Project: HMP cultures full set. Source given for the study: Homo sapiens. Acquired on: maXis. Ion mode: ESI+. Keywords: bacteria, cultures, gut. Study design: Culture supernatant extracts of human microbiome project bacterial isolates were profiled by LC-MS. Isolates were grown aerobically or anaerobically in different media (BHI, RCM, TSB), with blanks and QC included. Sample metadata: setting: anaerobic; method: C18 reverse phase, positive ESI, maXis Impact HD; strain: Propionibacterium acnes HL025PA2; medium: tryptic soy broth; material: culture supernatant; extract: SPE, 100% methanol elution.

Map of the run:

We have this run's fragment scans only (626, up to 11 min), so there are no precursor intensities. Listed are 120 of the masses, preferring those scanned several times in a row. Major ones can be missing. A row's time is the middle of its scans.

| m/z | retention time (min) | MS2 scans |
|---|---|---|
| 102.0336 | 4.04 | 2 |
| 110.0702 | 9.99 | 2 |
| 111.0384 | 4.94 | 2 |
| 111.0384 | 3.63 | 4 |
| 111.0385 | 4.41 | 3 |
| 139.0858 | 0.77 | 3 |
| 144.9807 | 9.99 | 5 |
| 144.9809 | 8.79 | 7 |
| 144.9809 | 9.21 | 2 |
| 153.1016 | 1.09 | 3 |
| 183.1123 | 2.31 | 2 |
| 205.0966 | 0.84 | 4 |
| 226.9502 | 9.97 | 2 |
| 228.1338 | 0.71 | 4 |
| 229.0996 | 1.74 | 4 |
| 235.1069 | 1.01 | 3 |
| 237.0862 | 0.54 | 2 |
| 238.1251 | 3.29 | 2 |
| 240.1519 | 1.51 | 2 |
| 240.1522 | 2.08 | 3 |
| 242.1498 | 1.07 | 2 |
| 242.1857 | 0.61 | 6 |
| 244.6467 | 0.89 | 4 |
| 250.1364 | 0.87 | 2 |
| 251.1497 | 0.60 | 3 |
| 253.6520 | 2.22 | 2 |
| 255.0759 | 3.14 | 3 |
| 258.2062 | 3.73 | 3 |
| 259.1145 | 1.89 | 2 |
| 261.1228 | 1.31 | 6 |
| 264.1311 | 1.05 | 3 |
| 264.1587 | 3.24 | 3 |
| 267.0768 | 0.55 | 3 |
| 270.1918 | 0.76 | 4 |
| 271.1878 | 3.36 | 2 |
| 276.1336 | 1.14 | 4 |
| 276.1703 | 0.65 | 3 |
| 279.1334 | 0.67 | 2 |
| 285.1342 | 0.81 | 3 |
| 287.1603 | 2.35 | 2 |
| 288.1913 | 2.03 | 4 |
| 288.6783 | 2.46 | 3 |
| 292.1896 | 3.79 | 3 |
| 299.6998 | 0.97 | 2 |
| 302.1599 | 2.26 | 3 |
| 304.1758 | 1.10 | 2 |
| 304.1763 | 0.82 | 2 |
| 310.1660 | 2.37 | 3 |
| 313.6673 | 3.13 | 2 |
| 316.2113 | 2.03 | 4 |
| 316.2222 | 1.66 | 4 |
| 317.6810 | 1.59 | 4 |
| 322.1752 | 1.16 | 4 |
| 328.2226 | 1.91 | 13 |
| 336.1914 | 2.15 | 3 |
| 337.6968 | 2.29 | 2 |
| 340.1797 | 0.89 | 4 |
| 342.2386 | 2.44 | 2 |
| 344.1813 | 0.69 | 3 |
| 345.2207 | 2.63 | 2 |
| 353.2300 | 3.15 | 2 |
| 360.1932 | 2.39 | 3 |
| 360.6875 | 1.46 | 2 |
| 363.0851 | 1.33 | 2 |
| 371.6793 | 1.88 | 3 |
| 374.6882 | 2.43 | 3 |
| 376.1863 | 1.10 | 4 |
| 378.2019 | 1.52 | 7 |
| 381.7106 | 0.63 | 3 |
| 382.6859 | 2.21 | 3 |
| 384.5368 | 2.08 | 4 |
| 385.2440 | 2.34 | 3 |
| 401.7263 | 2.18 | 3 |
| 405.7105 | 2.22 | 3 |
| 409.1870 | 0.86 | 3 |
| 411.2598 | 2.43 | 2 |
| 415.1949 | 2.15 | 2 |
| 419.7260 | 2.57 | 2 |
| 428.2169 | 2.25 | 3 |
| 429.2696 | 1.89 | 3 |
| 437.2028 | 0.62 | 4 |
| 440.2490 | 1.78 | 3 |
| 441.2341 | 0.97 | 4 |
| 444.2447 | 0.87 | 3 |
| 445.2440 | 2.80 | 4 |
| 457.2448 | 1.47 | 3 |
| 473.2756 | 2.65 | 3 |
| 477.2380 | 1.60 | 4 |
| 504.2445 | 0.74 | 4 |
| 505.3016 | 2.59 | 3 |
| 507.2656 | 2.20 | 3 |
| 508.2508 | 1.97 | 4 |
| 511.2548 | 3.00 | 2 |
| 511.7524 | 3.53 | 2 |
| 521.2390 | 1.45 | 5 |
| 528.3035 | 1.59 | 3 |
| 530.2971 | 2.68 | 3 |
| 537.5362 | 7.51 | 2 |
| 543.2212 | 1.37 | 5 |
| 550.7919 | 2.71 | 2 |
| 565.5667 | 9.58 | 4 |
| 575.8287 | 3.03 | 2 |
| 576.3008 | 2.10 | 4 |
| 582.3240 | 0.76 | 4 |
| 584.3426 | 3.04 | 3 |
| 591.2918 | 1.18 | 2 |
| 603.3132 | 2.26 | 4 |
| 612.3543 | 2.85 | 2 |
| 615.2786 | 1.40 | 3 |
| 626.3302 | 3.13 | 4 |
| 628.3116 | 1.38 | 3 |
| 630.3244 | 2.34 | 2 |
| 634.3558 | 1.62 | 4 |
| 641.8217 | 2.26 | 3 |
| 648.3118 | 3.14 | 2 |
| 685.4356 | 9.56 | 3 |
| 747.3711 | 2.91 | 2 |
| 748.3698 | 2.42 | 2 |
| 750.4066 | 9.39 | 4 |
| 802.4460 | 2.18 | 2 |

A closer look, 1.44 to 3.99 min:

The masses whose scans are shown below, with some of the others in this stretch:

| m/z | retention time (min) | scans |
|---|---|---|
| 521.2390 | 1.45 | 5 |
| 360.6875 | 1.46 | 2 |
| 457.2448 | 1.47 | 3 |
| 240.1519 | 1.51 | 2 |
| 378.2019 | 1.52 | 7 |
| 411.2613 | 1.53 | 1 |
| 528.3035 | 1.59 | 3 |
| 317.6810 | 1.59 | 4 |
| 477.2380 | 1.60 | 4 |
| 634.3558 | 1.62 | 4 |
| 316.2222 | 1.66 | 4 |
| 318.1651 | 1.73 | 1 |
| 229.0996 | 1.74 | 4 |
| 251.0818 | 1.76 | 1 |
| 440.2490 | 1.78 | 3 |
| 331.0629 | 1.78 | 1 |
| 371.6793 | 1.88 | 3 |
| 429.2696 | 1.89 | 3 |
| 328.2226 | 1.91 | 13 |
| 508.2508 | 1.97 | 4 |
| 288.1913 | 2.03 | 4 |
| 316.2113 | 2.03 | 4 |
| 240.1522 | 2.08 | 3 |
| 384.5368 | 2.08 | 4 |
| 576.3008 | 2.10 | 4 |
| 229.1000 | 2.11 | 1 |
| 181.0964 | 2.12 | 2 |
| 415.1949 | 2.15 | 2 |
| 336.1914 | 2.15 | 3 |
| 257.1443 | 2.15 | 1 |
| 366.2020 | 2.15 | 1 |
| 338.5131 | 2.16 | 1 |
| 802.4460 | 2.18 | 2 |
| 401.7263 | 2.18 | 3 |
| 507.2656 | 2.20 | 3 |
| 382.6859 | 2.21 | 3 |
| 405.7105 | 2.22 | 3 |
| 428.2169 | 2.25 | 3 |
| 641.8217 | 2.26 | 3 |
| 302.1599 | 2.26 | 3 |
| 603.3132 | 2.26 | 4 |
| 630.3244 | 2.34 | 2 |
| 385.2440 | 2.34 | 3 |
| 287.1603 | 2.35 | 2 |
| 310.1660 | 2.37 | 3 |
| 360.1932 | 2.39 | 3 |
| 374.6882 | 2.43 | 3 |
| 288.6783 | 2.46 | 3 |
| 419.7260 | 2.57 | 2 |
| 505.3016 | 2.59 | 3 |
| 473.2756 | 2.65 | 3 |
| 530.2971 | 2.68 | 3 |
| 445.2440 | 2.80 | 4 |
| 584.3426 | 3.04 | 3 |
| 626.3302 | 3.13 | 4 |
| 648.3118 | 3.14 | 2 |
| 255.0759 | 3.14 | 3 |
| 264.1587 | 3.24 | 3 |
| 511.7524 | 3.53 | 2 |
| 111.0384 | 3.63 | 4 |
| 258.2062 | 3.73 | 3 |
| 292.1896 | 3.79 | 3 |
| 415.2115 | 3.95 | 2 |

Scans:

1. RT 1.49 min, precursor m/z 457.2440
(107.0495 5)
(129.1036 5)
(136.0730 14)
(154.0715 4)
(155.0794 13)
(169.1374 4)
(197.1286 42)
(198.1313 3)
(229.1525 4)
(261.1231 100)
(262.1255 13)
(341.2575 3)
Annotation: Tentatively Mabetailiamide, CC(C)C1NC(=O)C2CCCN2C(=O)C(Cc2ccc(O)cc2)NC(=O)C2CCCN2C1=O or a related isomer (C24H32N4O5, [M+H]+). Confidence 0.58. Class: Carboxylic acids and derivatives.
Peak formulas, by exact mass:
107.0495 C7H7O+
154.0715 C4H12NO5+
197.1286 C10H17N2O2+
261.1231 C14H17N2O3+ (loss of C10H16N2O2)

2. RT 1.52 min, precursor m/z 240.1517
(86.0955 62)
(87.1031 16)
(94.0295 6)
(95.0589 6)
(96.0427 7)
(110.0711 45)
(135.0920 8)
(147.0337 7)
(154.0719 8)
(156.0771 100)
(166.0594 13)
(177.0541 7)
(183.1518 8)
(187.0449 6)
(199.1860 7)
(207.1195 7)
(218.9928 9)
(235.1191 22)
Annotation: By mass alone: 86.0955 C5H12N+. No confident formula. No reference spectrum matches.

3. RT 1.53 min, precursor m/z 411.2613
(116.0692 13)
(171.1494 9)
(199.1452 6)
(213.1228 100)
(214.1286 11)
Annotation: Likely CC(C)C(N)C(=O)NC(C(=O)N1CCCC1C(=O)N1CCCC1C(=O)O)C(C)C or a close isomer (C20H34N4O5, [M+H]+). Confidence 0.76. Class: Polypeptides.
Peak formulas, by exact mass:
171.1494 C9H19N2O+
213.1228 C10H17N2O3+ (loss of C10H18N2O2)

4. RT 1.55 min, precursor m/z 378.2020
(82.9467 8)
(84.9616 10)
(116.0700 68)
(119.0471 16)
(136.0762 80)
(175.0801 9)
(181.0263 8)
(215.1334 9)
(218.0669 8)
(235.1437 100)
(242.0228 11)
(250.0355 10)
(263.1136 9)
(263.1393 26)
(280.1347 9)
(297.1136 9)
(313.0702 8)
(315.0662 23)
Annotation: Ion C19H28N3O5+, likely [M+H]+ of C19H27N3O5; structure open. Confidence 0.83. Class: Carboxylic acids and derivatives.
Peak formulas, by exact mass:
116.0700 C5H10NO2+
119.0471 C6H5N3+•
136.0762 C8H10NO+
235.1437 C13H19N2O2+ (loss of C6H9NO3)
263.1393 C14H19N2O3+ (loss of C5H9NO2)
Possible structures for C19H27N3O5 [M+H]+ (probability):
Val-Tyr-Pro, CC(C)C(N)C(=O)NC(Cc1ccc(O)cc1)C(=O)N1CCCC1C(=O)O: 0.21
Tyr-Val-Pro, CC(C)C(NC(=O)C(N)Cc1ccc(O)cc1)C(=O)N1CCCC1C(=O)O: 0.17
other: 0.62

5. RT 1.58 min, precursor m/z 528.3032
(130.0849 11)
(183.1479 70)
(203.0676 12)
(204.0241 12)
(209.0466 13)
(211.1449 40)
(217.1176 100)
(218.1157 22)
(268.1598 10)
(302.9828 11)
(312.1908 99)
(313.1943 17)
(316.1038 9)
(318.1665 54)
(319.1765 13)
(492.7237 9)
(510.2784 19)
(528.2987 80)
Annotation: Best ion formula, uncertain: C24H42N5O8+. Confidence 0.57.
Peak formulas, by exact mass:
130.0849 C6H12NO2+
183.1479 C10H19N2O+
203.0676 C10H9N3O2+•
204.0241 C5H6N3O6+
211.1449 C11H19N2O2+
217.1176 C9H17N2O4+
268.1598 C8H22N5O5+
312.1908 C15H26N3O4+
316.1038 C13H18NO8+
528.2987 C24H42N5O8+ (precursor)

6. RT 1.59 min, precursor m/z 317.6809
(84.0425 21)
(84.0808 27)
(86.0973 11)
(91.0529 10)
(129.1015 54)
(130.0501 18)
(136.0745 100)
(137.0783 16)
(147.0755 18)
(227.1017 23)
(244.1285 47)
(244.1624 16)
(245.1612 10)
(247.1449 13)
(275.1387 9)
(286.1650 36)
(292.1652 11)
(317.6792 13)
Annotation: By mass alone: 86.0973 C5H12N+, 84.0808 C5H10N+. No confident formula. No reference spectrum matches.

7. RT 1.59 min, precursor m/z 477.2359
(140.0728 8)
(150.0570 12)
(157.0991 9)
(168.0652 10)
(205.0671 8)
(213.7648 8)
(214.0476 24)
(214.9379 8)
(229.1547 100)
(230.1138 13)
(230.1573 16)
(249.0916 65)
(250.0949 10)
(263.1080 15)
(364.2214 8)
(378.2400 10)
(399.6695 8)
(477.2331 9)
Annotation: Ion C20H37N4O7S+, likely [M+H]+ of C20H36N4O7S; structure open. A better scan would help confirm this. Confidence 0.79.
Peak formulas, by exact mass:
150.0570 C5H12NO2S+
168.0652 C8H10NO3+
205.0671 C12H13OS+
229.1547 C11H21N2O3+
230.1138 C9H16N3O4+
364.2214 C19H30N3O4+
477.2331 C20H37N4O7S+ (precursor)
Possible structures for C20H36N4O7S [M+H]+ (probability):
CCC(C)C(NC(=O)C1CCCN1C(=O)C(CCS(C)=O)NC(=O)C(N)C(C)O)C(=O)O (in silico): 0.07
CC(C)CC(NC(=O)C1CCCN1C(=O)C(CCS(C)=O)NC(=O)C(N)C(C)O)C(=O)O (in silico): 0.03
other: 0.90

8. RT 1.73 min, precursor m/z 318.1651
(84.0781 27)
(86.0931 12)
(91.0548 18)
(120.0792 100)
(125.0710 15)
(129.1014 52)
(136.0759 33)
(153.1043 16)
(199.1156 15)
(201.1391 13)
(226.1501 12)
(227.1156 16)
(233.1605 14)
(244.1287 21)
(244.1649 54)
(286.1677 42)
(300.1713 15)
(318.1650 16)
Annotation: Best ion formula, uncertain: C13H24N3O6+. A better scan would help confirm this. Confidence 0.76.
Peak formulas, by exact mass:
91.0548 C7H7+
120.0792 C8H10N+ (loss of C5H14N2O6)
125.0710 C6H9N2O+ (loss of C7H15NO5)
129.1014 C6H13N2O+ (loss of C7H11NO5)
136.0759 C8H10NO+ (loss of C5H14N2O5)
227.1156 C11H17NO4+•
244.1287 C10H18N3O4+ (loss of C3H6O2)
244.1649 C11H22N3O3+ (loss of C2H2O3)
318.1650 C13H24N3O6+ (precursor)

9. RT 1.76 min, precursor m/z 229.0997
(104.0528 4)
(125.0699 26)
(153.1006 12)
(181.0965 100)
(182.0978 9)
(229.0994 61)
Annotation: Tentatively cyclo(methionylpropyl), CSCCC1NC(=O)C2CCCN2C1=O or a related isomer (C10H16N2O2S, [M+H]+). Confidence 0.60.
Peak formulas, by exact mass:
125.0699 C6H9N2O+ (loss of C4H8OS)
153.1006 C8H13N2O+ (loss of C2H4OS)
181.0965 C9H13N2O2+ (loss of CH4S)
229.0994 C10H17N2O2S+ (precursor)

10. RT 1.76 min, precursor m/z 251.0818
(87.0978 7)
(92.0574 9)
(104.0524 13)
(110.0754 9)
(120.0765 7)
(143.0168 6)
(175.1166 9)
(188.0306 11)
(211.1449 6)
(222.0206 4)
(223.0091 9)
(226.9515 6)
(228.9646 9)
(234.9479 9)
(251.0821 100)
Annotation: Comes out with scan 9, and together they fit one molecule, C10H16N2O2S, as [M+H]+ there and [M+Na]+ here. The ion is then C10H16N2NaO2S+.

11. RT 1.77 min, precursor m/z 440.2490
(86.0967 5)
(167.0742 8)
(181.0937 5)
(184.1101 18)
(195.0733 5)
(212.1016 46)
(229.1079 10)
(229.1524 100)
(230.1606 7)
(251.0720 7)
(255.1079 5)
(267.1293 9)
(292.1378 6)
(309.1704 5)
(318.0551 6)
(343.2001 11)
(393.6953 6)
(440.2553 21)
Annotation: Ion C20H34N5O6+, likely [M+H]+ of C20H33N5O6; structure open. A better scan would help confirm this. Confidence 0.82.
Peak formulas, by exact mass:
86.0967 C5H12N+
212.1016 C9H14N3O3+
230.1606 C9H20N5O2+
255.1079 C10H15N4O4+ (loss of C10H19NO2)
267.1293 C8H19N4O6+ (loss of C12H15N)
292.1378 C13H18N5O3+ (loss of C7H16O3)

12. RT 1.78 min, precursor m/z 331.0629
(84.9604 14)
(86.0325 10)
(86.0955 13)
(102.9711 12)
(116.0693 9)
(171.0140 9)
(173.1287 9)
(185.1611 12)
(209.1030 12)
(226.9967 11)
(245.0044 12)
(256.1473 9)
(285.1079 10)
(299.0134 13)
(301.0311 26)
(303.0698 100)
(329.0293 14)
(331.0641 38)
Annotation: Best ion formula, uncertain: C17H13ClFN2O2+. Confidence 0.89.
Peak formulas, by exact mass:
245.0044 C13H5ClFNO+•
299.0134 C16H7ClFNO2+•
301.0311 C16H9ClFNO2+•
303.0698 C16H13ClFN2O+ (loss of CO)
331.0641 C17H13ClFN2O2+ (precursor)

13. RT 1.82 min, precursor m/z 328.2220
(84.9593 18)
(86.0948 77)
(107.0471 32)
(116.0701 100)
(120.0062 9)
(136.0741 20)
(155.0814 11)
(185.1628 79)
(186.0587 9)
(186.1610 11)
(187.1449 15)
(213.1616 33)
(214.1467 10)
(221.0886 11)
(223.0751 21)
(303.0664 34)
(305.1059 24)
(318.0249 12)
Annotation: Ion C16H30N3O4+, likely [M+H]+ of C16H29N3O4; structure open.

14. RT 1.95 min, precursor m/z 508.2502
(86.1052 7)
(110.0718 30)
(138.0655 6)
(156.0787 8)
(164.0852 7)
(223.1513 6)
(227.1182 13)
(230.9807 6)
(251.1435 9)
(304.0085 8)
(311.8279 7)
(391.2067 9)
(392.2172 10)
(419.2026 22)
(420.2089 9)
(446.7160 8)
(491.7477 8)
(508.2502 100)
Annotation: Ion C22H34N7O7+, likely [M+H]+ of C22H33N7O7; structure open. A better scan would help confirm this. Confidence 0.79.
Peak formulas, by exact mass:
110.0718 C5H8N3+
138.0655 C6H8N3O+
223.1513 C6H19N6O3+
227.1182 C14H15N2O+
391.2067 C18H27N6O4+ (loss of C4H7NO3)
419.2026 C19H27N6O5+ (loss of C3H7NO2)
508.2502 C22H34N7O7+ (precursor)

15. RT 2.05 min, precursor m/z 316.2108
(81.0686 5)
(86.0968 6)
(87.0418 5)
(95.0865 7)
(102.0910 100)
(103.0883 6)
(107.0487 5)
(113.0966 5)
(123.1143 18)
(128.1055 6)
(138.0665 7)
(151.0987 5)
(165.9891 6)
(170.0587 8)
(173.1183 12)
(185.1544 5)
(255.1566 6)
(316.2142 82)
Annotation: By mass alone: 113.0966 C7H13O+, 86.0968 C5H12N+. Formula candidates: C16H30NO5+ 0.37. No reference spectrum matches.

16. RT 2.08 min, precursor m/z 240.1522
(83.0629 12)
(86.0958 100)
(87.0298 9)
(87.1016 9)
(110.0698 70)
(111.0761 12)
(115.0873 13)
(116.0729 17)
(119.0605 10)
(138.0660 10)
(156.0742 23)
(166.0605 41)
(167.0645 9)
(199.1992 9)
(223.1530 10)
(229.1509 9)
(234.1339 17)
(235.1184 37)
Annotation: By mass alone: 86.0958 C5H12N+. No confident formula. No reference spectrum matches.

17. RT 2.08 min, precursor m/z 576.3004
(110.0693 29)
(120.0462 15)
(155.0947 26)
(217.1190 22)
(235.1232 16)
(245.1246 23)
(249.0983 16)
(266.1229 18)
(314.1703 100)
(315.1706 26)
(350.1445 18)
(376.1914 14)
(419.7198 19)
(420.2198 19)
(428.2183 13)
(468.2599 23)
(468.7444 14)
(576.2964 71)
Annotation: Ion C28H42N5O8+, likely [M+H]+ of C28H41N5O8; structure open. A better scan would help confirm this. Confidence 0.70.
Peak formulas, by exact mass:
217.1190 C9H17N2O4+
235.1232 C16H15N2+
245.1246 C9H17N4O4+
249.0983 C11H13N4O3+
314.1703 C14H24N3O5+
315.1706 C18H23N2O3+
350.1445 C15H20N5O5+
376.1914 C15H28N4O7+•
428.2183 C23H30N3O5+ (loss of C5H12N2O3)
576.2964 C28H42N5O8+ (precursor)

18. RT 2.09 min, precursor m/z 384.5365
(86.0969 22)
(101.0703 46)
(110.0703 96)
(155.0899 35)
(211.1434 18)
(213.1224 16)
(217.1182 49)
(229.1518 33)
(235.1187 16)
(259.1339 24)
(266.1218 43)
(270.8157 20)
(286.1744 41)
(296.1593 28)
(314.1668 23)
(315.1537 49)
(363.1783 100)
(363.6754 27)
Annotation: By mass alone: 101.0703 C4H9N2O+, 86.0969 C5H12N+. No confident formula. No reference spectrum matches.

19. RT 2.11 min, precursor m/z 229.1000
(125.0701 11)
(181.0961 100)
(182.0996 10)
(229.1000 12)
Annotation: Tentatively cyclo(methionylpropyl), CSCCC1NC(=O)C2CCCN2C1=O or a related isomer (C10H16N2O2S, [M+H]+). Confidence 0.60.
Peak formulas, by exact mass:
125.0701 C6H9N2O+ (loss of C4H8OS)
181.0961 C9H13N2O2+ (loss of CH4S)
229.1000 C10H17N2O2S+ (precursor)

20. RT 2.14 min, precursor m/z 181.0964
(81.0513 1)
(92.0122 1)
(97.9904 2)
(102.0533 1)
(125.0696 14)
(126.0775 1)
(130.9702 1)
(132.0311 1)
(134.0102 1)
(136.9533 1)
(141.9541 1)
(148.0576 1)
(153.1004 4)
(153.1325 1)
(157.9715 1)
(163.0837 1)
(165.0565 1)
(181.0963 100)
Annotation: Composition C9H13N2O2+; not identified further. A better scan would help confirm this. Confidence 0.97.
Peak formulas, by exact mass:
125.0696 C6H9N2O+ (loss of C3H4O)
181.0963 C9H13N2O2+ (precursor)

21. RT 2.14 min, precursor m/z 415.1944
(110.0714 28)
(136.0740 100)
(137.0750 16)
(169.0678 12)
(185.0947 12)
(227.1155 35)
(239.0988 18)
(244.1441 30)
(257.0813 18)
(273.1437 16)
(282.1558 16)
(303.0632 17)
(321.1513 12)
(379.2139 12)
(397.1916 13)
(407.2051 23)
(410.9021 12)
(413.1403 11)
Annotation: Best ion formula, uncertain: C21H27N4O5+. A better scan would help confirm this. Confidence 0.71.
Peak formulas, by exact mass:
110.0714 C5H8N3+
136.0740 C6H8N4+•
185.0947 C13H13O+
227.1155 C14H15N2O+ (loss of C7H12N2O4)
244.1441 C14H18N3O+ (loss of C7H9NO4)
257.0813 C15H13O4+ (loss of C6H14N4O)
273.1437 C12H21N2O5+ (loss of C9H6N2)
282.1558 C14H22N2O4+•

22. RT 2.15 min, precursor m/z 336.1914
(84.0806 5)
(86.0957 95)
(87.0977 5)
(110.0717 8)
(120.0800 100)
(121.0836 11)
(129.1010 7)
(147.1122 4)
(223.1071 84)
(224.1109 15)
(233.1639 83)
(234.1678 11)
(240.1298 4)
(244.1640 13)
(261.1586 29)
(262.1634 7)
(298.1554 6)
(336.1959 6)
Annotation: Tentatively Leu-Phe-Gly, CC(C)CC(N)C(=O)NC(Cc1ccccc1)C(=O)NCC(=O)O or a related isomer (C17H25N3O4, [M+H]+). Confidence 0.52. Class: Polypeptides.
Peak formulas, by exact mass:
84.0806 C5H10N+
86.0957 C5H12N+
110.0717 C5H8N3+
120.0800 C8H10N+
129.1010 C6H13N2O+
223.1071 C11H15N2O3+ (loss of C6H11NO)
233.1639 C14H21N2O+ (loss of C3H5NO3)
244.1640 C11H22N3O3+ (loss of C6H4O)
261.1586 C15H21N2O2+ (loss of C2H5NO2)
Possible structures for C17H25N3O4 [M+H]+ (probability):
Leu-Phe-Gly, CC(C)CC(N)C(=O)NC(Cc1ccccc1)C(=O)NCC(=O)O: 0.38
Ile-Phe-Gly, CCC(C)C(N)C(=O)NC(Cc1ccccc1)C(=O)NCC(=O)O: 0.07
other: 0.55

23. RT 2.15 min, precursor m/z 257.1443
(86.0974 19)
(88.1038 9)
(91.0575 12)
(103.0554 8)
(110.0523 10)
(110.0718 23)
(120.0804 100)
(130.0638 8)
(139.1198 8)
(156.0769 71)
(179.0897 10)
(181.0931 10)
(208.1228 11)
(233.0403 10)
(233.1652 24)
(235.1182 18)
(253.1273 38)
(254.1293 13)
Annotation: By mass alone: 120.0804 C8H10N+, 86.0974 C5H12N+. No confident formula. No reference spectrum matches.

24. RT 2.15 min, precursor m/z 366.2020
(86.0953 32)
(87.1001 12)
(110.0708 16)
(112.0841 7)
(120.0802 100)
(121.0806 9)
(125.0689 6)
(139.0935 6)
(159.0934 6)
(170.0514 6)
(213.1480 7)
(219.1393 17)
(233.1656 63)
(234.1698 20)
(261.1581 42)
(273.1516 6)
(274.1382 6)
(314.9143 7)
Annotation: Ion C18H28N3O5+, likely [M+H]+ of C18H27N3O5; structure open. Confidence 0.90.
Peak formulas, by exact mass:
86.0953 C5H12N+
110.0708 C5H8N3+
120.0802 C8H10N+
213.1480 C12H21O3+ (loss of C6H7N3O2)
233.1656 C14H21N2O+ (loss of C4H7NO4)
261.1581 C15H21N2O2+ (loss of C3H7NO3)
274.1382 C11H20N3O5+ (loss of C7H8)
Possible structures for C18H27N3O5 [M+H]+ (probability):
Phe-Leu-Ser, CC(C)CC(NC(=O)C(N)Cc1ccccc1)C(=O)NC(CO)C(=O)O: 0.21
Leu-Phe-Ser, CC(C)CC(N)C(=O)NC(Cc1ccccc1)C(=O)NC(CO)C(=O)O: 0.09
Phe-Ile-Ser, CCC(C)C(NC(=O)C(N)Cc1ccccc1)C(=O)NC(CO)C(=O)O: 0.08
Leu-Ser-Phe, CC(C)CC(N)C(=O)NC(CO)C(=O)NC(Cc1ccccc1)C(=O)O: 0.06
other: 0.56

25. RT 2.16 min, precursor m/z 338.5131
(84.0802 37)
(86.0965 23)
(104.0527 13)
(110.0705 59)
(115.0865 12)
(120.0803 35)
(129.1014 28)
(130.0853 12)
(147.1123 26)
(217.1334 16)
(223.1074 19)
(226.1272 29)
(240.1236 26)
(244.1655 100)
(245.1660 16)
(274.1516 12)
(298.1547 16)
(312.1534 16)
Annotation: By mass alone: 120.0803 C8H10N+, 115.0865 C5H11N2O+, 86.0965 C5H12N+, 84.0802 C5H10N+. No confident formula. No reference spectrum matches.

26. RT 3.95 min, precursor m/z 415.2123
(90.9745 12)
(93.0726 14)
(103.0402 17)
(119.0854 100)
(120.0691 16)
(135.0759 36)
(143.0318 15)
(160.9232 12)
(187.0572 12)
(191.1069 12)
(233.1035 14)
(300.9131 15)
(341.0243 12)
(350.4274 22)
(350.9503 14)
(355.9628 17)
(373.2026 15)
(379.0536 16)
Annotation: Best ion formula, uncertain: C24H31O6+. Much of the strong signal is not assigned to this ion.

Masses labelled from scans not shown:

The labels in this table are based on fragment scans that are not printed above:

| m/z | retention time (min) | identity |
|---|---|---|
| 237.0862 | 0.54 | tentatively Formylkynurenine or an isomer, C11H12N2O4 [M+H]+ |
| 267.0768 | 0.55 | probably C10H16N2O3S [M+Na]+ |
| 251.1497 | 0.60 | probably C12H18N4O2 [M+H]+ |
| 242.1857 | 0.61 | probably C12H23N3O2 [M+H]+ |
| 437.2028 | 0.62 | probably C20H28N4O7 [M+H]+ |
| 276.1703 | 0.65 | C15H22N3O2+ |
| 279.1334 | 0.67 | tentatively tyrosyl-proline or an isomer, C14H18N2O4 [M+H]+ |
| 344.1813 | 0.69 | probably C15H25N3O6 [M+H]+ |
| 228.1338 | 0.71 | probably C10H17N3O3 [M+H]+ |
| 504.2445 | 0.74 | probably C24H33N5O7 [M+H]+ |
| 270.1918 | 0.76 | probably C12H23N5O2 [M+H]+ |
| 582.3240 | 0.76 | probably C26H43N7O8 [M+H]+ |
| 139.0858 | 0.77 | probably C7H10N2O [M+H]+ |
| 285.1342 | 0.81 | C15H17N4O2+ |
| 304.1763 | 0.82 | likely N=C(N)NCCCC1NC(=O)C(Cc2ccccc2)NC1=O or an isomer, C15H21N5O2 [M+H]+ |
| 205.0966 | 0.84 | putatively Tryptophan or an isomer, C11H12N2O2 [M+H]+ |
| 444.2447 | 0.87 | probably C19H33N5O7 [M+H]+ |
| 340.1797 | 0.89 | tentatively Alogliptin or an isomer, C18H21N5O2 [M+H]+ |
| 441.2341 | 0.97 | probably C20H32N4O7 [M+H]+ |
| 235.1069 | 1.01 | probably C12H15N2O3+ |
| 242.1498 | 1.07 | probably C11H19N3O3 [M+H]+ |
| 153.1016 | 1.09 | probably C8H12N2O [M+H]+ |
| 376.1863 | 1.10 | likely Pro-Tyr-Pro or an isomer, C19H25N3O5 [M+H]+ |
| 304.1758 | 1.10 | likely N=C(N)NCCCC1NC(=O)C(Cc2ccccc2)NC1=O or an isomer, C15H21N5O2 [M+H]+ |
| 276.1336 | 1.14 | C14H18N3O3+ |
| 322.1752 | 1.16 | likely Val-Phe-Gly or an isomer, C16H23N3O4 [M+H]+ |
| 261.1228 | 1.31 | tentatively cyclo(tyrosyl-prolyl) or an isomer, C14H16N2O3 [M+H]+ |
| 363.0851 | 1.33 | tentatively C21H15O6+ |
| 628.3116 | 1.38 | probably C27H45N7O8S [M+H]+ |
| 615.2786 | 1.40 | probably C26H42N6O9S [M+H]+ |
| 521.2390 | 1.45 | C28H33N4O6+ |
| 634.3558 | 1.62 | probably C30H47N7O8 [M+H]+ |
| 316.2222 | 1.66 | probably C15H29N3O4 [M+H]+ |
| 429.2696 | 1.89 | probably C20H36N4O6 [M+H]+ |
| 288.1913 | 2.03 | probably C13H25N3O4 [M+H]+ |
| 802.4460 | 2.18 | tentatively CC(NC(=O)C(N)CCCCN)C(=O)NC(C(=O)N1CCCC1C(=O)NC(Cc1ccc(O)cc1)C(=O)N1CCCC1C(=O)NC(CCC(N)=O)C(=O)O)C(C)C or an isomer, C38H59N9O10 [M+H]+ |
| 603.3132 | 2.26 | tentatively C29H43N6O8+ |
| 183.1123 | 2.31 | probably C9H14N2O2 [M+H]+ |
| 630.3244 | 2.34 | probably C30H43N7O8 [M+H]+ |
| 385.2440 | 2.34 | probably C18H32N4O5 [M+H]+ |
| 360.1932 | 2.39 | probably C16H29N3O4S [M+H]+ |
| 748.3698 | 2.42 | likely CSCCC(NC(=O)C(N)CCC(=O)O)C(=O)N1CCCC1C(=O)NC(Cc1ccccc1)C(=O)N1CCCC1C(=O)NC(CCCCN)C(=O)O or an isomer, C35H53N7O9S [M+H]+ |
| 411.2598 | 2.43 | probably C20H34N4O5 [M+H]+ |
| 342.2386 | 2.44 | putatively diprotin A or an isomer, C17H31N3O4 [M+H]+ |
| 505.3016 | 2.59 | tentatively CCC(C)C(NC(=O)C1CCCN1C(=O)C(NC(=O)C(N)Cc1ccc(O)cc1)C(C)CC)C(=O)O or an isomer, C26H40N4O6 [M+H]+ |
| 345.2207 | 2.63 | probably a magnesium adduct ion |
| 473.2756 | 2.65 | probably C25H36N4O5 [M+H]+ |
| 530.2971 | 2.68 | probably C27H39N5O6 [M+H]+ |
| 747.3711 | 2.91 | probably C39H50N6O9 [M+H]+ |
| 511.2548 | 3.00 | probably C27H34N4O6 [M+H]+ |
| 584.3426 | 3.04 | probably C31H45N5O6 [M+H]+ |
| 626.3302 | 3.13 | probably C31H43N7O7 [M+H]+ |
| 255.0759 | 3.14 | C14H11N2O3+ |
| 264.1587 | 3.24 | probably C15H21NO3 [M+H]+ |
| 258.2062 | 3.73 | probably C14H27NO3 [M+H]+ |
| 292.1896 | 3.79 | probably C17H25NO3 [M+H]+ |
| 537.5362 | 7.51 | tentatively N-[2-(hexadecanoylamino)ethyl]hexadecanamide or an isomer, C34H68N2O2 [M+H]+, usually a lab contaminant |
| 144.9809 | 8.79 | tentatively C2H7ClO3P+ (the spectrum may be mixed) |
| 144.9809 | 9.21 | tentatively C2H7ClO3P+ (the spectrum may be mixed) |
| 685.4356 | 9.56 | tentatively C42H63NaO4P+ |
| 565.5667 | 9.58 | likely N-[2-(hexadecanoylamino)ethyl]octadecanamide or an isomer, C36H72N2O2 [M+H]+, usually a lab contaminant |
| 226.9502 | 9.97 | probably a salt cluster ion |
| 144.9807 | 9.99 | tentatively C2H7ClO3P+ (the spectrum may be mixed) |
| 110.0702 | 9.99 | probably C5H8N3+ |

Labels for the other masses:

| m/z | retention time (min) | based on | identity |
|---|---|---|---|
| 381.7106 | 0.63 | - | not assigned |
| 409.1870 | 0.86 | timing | probably [2M+H]+ of the molecule that gives 205.0966 (putatively Tryptophan or an isomer) |
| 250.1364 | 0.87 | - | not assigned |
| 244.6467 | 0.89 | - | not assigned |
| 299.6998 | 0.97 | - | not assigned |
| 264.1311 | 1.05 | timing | probably [M+Na]+ of the molecule that gives 242.1498 (C11H19N3O3) |
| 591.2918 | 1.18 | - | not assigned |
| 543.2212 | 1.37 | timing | probably [2M+Na]+ of the molecule that gives 261.1228 (tentatively cyclo(tyrosyl-prolyl) or an isomer) |
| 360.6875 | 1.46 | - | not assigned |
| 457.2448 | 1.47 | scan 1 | tentatively Mabetailiamide or an isomer, C24H32N4O5 [M+H]+ |
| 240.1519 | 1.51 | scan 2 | not assigned |
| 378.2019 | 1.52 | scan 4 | probably C19H27N3O5 [M+H]+ |
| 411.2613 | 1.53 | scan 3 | likely CC(C)C(N)C(=O)NC(C(=O)N1CCCC1C(=O)N1CCCC1C(=O)O)C(C)C or an isomer, C20H34N4O5 [M+H]+ |
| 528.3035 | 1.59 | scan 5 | tentatively C24H42N5O8+ |
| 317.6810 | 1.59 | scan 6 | not assigned |
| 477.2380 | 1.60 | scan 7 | probably C20H36N4O7S [M+H]+ |
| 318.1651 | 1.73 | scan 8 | tentatively C13H24N3O6+ |
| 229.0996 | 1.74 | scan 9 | tentatively cyclo(methionylpropyl) or an isomer, C10H16N2O2S [M+H]+ |
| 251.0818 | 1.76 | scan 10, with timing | probably [M+Na]+ of the molecule that gives 229.0996 (tentatively cyclo(methionylpropyl) or an isomer) |
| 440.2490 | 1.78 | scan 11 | probably C20H33N5O6 [M+H]+ |
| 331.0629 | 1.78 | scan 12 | tentatively C17H13ClFN2O2+ |
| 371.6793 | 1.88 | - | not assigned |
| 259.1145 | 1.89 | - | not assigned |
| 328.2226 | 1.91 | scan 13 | probably C16H29N3O4 [M+H]+ |
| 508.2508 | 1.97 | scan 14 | probably C22H33N7O7 [M+H]+ |
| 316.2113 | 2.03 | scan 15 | not assigned |
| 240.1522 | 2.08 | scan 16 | not assigned |
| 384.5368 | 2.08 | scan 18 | not assigned |
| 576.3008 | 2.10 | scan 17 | probably C28H41N5O8 [M+H]+ |
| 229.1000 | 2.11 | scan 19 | tentatively cyclo(methionylpropyl) or an isomer, C10H16N2O2S [M+H]+ |
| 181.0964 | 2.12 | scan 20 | probably C9H13N2O2+ |
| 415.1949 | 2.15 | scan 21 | tentatively C21H27N4O5+ |
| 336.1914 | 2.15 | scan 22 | tentatively Leu-Phe-Gly or an isomer, C17H25N3O4 [M+H]+ |
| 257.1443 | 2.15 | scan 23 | not assigned |
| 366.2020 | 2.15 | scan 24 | probably C18H27N3O5 [M+H]+ |
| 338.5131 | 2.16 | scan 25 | not assigned |
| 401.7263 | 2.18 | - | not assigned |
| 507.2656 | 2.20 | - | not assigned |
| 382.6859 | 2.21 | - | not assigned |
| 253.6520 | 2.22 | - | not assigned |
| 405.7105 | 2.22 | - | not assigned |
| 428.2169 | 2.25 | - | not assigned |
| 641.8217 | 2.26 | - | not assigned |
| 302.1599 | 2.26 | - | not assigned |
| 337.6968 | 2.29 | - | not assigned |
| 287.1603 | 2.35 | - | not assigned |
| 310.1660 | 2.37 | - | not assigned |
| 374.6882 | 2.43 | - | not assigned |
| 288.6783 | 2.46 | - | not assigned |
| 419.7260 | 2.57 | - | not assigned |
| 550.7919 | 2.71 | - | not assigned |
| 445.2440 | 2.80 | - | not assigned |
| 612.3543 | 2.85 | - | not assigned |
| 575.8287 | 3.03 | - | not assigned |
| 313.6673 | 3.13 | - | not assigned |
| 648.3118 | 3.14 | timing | probably [M+Na]+ of the molecule that gives 626.3302 (C31H43N7O7) |
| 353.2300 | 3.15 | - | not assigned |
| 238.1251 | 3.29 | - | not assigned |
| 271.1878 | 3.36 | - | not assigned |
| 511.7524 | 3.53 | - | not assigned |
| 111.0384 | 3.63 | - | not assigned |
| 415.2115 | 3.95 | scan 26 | tentatively C24H31O6+ (the spectrum may be mixed) |
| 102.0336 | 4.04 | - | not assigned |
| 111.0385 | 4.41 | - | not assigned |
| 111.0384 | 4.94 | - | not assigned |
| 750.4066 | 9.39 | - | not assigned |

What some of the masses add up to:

- At 0.84 min, 2 masses probably come from one molecule, putatively Tryptophan or an isomer (C11H12N2O2): 205.0966 [M+H]+ and 409.1870 [2M+H]+.
- At 1.07 min, 2 masses probably come from one molecule, C11H19N3O3: 242.1498 [M+H]+ and 264.1311 [M+Na]+.
- At 1.31 min, 2 masses probably come from one molecule, tentatively cyclo(tyrosyl-prolyl) or an isomer (C14H16N2O3): 261.1228 [M+H]+ and 543.2212 [2M+Na]+.
- At 1.74 min, 2 masses probably come from one molecule, tentatively cyclo(methionylpropyl) or an isomer (C10H16N2O2S): 229.0996 [M+H]+ and 251.0818 [M+Na]+.
- At 3.13 min, 2 masses probably come from one molecule, C31H43N7O7: 626.3302 [M+H]+ and 648.3118 [M+Na]+.